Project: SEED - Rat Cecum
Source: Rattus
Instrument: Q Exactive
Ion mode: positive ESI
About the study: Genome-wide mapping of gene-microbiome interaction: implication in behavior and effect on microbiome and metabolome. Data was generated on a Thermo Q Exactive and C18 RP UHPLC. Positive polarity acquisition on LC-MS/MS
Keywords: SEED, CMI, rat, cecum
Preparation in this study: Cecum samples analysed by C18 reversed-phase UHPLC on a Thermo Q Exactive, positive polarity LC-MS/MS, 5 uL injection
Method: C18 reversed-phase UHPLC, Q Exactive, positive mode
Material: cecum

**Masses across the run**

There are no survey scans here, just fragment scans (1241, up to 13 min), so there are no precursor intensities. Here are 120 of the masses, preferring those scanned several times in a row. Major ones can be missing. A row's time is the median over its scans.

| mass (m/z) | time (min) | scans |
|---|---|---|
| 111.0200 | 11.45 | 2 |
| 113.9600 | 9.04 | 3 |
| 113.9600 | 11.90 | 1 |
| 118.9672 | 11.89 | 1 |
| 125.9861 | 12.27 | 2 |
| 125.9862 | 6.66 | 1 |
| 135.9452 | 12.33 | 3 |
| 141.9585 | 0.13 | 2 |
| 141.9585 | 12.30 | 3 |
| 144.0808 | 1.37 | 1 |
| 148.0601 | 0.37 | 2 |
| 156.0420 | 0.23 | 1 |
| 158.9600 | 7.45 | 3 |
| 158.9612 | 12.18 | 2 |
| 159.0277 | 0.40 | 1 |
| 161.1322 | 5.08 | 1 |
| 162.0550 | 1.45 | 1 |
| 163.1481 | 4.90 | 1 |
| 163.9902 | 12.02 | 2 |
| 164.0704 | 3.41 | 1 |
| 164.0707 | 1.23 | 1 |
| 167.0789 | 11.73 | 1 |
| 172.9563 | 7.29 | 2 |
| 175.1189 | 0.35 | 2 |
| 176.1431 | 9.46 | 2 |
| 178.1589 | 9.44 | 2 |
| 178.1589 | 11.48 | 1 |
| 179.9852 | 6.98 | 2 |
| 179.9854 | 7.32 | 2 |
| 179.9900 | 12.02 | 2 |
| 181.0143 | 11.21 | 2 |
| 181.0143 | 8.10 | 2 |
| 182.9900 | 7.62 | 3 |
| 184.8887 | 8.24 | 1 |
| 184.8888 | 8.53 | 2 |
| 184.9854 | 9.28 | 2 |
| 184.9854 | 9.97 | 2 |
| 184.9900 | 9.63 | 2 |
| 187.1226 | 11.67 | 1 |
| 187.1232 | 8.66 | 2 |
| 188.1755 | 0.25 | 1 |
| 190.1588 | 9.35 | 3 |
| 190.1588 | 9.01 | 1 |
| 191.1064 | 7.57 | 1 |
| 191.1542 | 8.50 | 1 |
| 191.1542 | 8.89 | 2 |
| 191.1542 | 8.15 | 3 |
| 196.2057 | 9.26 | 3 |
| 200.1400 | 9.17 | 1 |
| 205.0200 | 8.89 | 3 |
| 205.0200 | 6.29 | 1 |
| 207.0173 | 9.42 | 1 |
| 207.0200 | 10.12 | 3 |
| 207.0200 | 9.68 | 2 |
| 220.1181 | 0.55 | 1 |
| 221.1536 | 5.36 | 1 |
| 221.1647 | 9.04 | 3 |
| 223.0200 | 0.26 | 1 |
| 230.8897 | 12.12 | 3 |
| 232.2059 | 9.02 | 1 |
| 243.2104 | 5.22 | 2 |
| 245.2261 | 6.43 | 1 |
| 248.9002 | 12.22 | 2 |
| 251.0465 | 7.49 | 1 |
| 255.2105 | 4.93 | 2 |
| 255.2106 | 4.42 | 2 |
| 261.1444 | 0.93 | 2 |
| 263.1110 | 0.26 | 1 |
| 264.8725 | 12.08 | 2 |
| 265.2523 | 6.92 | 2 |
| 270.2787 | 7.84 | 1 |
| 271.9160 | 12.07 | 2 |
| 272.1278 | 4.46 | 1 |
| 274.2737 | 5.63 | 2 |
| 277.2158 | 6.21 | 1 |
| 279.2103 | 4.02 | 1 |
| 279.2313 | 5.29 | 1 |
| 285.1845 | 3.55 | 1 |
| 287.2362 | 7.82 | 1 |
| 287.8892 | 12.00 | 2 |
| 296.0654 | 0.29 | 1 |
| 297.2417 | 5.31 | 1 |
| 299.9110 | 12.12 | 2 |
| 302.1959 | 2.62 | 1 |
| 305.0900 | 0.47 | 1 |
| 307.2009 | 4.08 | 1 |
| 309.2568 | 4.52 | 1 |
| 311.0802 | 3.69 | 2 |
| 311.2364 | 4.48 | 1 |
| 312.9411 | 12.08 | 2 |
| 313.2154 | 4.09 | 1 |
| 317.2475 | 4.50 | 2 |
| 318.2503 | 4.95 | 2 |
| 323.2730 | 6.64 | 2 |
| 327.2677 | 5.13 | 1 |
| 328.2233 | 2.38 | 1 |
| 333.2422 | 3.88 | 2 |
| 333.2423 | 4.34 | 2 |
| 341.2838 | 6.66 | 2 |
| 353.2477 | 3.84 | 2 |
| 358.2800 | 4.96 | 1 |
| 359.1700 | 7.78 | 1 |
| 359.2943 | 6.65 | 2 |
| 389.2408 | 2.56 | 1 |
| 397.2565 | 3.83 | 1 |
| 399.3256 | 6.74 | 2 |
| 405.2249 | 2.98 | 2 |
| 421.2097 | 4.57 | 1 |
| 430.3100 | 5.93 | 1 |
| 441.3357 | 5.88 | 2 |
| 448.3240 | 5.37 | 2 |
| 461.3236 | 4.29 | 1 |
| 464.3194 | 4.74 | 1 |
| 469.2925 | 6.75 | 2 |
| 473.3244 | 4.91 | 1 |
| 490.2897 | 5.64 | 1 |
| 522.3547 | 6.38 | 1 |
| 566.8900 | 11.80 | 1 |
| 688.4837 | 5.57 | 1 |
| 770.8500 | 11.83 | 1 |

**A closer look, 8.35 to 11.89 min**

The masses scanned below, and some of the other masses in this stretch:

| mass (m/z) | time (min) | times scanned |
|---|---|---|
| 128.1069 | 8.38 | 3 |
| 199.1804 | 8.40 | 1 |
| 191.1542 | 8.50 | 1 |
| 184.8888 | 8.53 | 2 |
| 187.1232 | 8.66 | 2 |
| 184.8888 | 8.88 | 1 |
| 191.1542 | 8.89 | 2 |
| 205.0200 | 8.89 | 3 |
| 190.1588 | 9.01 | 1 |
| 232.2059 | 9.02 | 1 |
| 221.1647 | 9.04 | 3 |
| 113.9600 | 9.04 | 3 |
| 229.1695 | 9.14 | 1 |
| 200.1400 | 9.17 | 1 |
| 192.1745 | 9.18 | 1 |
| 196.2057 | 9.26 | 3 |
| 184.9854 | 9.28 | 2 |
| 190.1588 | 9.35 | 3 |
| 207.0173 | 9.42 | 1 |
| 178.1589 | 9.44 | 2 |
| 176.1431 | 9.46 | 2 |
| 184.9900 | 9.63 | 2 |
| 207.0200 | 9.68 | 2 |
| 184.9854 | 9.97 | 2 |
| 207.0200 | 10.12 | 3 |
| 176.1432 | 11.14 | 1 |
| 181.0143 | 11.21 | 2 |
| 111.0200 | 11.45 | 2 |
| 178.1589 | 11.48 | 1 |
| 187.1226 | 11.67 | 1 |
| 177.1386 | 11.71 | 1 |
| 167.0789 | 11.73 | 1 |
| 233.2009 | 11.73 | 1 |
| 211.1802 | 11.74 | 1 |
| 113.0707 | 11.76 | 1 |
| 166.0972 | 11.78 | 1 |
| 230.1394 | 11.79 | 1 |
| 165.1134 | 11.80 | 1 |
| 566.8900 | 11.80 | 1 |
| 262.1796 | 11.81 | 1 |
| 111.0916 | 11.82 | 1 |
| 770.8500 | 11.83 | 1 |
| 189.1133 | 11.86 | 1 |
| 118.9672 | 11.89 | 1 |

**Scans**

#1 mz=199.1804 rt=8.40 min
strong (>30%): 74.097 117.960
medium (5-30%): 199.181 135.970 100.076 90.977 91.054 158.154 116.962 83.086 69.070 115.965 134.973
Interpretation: Ion C11H23N2O+, likely [M+H]+ of C11H22N2O; structure open. Confidence 0.94. Likely class: Organic carbonic acids and derivatives.
Assigned peaks: 69.070 C5H9+ (C6H14N2O lost); 74.097 C4H12N+ (C7H11NO lost); 83.086 C6H11+ (C5H12N2O lost); 91.054 C7H7+; 100.076 C5H10NO+ (C6H13N lost); 158.154 C9H20NO+ (C2H3N lost); 199.181 C11H23N2O+ precursor
Structure candidates for C11H22N2O [M+H]+, most likely first: 3-cyclohexyl-1,1-diethylurea, CCN(CC)C(=O)NC1CCCCC1 38%; none of these 62%

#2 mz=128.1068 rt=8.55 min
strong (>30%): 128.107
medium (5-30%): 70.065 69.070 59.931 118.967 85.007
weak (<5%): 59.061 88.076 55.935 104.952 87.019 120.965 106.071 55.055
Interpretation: The ion is C7H14NO+. Confidence 0.99.
Assigned peaks: 55.055 C4H7+ (C3H7NO lost); 69.070 C5H9+ (C2H5NO lost); 70.065 C4H8N+ (C3H6O lost); 88.076 C4H10NO+ (C3H4 lost); 128.107 C7H14NO+ precursor
Structure candidates for C7H13NO [M+H]+, most likely first: 1-acetylpiperidine, CC(=O)N1CCCCC1 13%; none of these 87%

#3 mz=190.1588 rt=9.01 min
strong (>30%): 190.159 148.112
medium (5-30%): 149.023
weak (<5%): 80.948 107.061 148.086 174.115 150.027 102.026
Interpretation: The ion is C13H20N+. Confidence 1.00.
Assigned peaks: 148.112 C10H14N+ (C3H6 lost); 190.159 C13H20N+ precursor
Structure candidates for C13H19N [M+H]+, most likely first: 3,3-dimethyl-6-propan-2-yl-1,2-dihydroindole, CC(C)c1ccc2c(c1)NCC2(C)C 4%; 2-methyl-8-propan-2-yl-1,2,3,4-tetrahydroquinoline, CC1CCc2cccc(C(C)C)c2N1 4%; 3,3-dimethyl-7-propan-2-yl-1,2-dihydroindole, CC(C)c1cccc2c1NCC2(C)C 4%; none of these 88%

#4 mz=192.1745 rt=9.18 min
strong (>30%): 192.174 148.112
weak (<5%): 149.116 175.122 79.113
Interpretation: The ion is C13H22N+. Confidence 0.99.
Assigned peaks: 148.112 C10H14N+ (C3H8 lost); 192.174 C13H22N+ precursor

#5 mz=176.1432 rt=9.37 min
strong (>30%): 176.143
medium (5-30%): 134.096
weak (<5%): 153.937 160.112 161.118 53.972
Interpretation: The ion is C12H18N+. Confidence 1.00.
Assigned peaks: 134.096 C9H12N+ (C3H6 lost); 160.112 C11H14N+ (CH4 lost); 176.143 C12H18N+ precursor

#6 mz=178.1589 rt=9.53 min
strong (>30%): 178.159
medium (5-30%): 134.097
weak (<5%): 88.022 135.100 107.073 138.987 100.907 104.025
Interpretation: The ion is C12H20N+. Confidence 0.99.
Assigned peaks: 107.073 C7H9N+•; 134.097 C9H12N+ (C3H8 lost); 178.159 C12H20N+ precursor

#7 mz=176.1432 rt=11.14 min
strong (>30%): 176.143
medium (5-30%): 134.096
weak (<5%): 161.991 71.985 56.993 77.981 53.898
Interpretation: The ion is C12H18N+. Confidence 0.94.
Assigned peaks: 134.096 C9H12N+ (C3H6 lost); 176.143 C12H18N+ precursor

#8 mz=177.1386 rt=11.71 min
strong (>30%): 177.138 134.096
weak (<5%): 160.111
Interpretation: Ion C11H17N2+, likely [M+H]+ of C11H16N2; structure open. Confidence 0.91.
Assigned peaks: 134.096 C9H12N+ (C2H5N lost); 160.111 C11H14N+ (NH3 lost); 177.138 C11H17N2+ precursor
Structure candidates for C11H16N2 [M+H]+, most likely first: 1-(3-Methylphenyl)piperazine, Cc1cccc(N2CCNCC2)c1 16%; 1-(4-methylphenyl)piperazine, Cc1ccc(N2CCNCC2)cc1 6%; none of these 78%

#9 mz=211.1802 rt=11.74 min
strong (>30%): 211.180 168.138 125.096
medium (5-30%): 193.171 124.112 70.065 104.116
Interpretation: The ion is C12H23N2O+. Confidence 0.97.
Assigned peaks: 70.065 C4H8N+ (C8H15NO lost); 124.112 C8H14N+ (C4H9NO lost); 125.096 C8H13O+ (C4H10N2 lost); 168.138 C10H18NO+ (C2H5N lost); 211.180 C12H23N2O+ precursor

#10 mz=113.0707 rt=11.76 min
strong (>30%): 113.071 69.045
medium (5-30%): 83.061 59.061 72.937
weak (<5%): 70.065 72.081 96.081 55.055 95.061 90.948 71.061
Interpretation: The ion is C5H9N2O+. Confidence 1.00.
Assigned peaks: 55.055 C4H7+ (CH2N2O lost); 59.061 C2H7N2+ (C3H2O lost); 69.045 C3H5N2+ (C2H4O lost); 70.065 C4H8N+ (HNCO lost); 83.061 C4H7N2+ (CH2O lost); 95.061 C5H7N2+ (H2O lost); 113.071 C5H9N2O+ precursor

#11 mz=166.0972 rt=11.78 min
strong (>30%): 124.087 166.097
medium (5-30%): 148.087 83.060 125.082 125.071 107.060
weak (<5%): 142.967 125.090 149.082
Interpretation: Ion C8H12N3O+, likely [M+H]+ of C8H11N3O; structure open. Confidence 0.89.
Assigned peaks: 83.060 C4H7N2+ (C4H5NO lost); 107.060 C6H7N2+ (C2H5NO lost); 124.087 C6H10N3+ (C2H2O lost); 125.071 C6H9N2O+ (C2H3N lost); 148.087 C8H10N3+ (H2O lost); 166.097 C8H12N3O+ precursor
Structure candidates for C8H11N3O [M+H]+, most likely first: N-(2,5-dimethylpyrimidin-4-yl)acetamide, CC(=O)Nc1nc(C)ncc1C (in silico) 9%; CC(=O)Nc1cnc(C)nc1C (in silico) 4%; CC(=O)Nc1nc(C)cnc1C (in silico) 4%; none of these 83%

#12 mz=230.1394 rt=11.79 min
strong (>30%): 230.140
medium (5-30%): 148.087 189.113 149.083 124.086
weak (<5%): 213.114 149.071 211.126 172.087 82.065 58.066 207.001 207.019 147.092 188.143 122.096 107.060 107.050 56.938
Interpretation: The ion is C12H16N5+. Confidence 1.00. Likely class: Diazines.
Assigned peaks: 58.066 C3H8N+ (C9H8N4 lost); 82.065 C5H8N+ (C7H8N4 lost); 124.086 C6H10N3+ (C6H6N2 lost); 147.092 C9H11N2+ (C3H5N3 lost); 148.087 C8H10N3+ (C4H6N2 lost); 149.083 C7H9N4+ (C5H7N lost); 172.087 C10H10N3+ (C2H6N2 lost); 189.113 C10H13N4+ (C2H3N lost); 213.114 C12H13N4+ (NH3 lost); 230.140 C12H16N5+ precursor

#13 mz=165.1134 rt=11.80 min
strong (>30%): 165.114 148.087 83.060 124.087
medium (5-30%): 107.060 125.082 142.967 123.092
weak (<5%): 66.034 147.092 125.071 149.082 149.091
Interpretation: The ion is C8H13N4+. Confidence 1.00.
Assigned peaks: 66.034 C4H4N+ (C4H9N3 lost); 83.060 C4H7N2+ (C4H6N2 lost); 107.060 C6H7N2+ (C2H6N2 lost); 123.092 C7H11N2+ (CH2N2 lost); 124.087 C6H10N3+ (C2H3N lost); 125.082 C5H9N4+ (C3H4 lost); 148.087 C8H10N3+ (NH3 lost); 149.082 C7H9N4+ (CH4 lost); 165.114 C8H13N4+ precursor

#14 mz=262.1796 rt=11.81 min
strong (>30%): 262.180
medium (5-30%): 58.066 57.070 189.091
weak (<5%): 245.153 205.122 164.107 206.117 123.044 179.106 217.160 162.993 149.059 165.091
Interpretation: The ion is C16H24NO2+. Confidence 1.00.
Assigned peaks: 57.070 C4H9+; 58.066 C3H8N+; 123.044 C7H7O2+ (C9H17N lost); 164.107 C10H14NO+ (C6H10O lost); 179.106 C11H15O2+ (C5H9N lost); 189.091 C12H13O2+ (C4H11N lost); 205.122 C13H17O2+ (C3H7N lost); 206.117 C12H16NO2+ (C4H8 lost); 245.153 C16H21O2+ (NH3 lost); 262.180 C16H24NO2+ precursor

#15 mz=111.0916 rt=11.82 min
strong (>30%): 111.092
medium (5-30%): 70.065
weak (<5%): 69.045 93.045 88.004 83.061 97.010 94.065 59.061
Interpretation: The ion is C6H11N2+. Confidence 1.00.
Assigned peaks: 69.045 C3H5N2+ (C3H6 lost); 70.065 C4H8N+ (C2H3N lost); 83.061 C4H7N2+ (C2H4 lost); 111.092 C6H11N2+ precursor

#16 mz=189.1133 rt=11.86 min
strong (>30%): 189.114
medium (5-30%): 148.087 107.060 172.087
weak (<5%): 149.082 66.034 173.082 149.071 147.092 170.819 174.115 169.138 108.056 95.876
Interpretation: The ion is C10H13N4+. May be an in-source fragment. Confidence 1.00.
Assigned peaks: 66.034 C4H4N+ (C6H9N3 lost); 107.060 C6H7N2+ (C4H6N2 lost); 108.056 C5H6N3+ (C5H7N lost); 147.092 C9H11N2+ (CH2N2 lost); 148.087 C8H10N3+ (C2H3N lost); 149.082 C7H9N4+ (C3H4 lost); 172.087 C10H10N3+ (NH3 lost); 173.082 C9H9N4+ (CH4 lost); 189.114 C10H13N4+ precursor

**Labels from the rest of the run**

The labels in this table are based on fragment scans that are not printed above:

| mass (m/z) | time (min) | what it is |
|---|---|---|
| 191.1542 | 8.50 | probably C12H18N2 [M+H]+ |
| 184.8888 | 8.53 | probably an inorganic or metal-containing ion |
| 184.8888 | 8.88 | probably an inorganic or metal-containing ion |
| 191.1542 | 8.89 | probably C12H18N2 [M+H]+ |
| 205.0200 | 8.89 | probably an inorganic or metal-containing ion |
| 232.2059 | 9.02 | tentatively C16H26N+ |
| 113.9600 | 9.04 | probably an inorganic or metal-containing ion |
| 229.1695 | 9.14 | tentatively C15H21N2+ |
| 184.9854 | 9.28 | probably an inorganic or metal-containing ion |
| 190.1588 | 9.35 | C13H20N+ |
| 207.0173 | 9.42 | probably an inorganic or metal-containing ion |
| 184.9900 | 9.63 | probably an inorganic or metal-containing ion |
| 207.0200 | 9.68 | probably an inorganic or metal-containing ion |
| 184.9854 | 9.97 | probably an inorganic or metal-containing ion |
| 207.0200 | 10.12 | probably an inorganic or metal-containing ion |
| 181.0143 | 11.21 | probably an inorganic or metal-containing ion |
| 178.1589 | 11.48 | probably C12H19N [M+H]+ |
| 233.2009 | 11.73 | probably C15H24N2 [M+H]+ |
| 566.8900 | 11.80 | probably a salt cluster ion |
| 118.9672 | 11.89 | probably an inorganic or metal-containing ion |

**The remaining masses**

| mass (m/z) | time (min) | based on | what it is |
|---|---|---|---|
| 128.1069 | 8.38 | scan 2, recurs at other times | C7H14NO+ (perhaps background, or a peak's tail) |
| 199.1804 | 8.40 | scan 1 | probably C11H22N2O [M+H]+ |
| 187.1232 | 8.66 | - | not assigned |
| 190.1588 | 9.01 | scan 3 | C13H20N+ |
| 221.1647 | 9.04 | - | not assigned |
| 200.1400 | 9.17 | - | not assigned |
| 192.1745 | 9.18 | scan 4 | C13H22N+ |
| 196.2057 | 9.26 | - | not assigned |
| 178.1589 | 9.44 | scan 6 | C12H20N+ |
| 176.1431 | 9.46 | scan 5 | C12H18N+ |
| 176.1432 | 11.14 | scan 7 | C12H18N+ |
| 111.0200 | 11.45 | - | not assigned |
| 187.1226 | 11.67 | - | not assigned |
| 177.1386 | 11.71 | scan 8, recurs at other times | probably C11H16N2 [M+H]+ (perhaps background, or a peak's tail) |
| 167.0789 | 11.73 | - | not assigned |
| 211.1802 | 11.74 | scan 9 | C12H23N2O+ |
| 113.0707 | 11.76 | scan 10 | C5H9N2O+ |
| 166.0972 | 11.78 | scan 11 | probably C8H11N3O [M+H]+ |
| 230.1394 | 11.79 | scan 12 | C12H16N5+ |
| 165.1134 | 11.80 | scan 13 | C8H13N4+ |
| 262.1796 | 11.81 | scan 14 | C16H24NO2+ |
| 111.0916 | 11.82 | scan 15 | C6H11N2+ |
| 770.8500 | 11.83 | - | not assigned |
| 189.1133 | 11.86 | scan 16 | C10H13N4+ |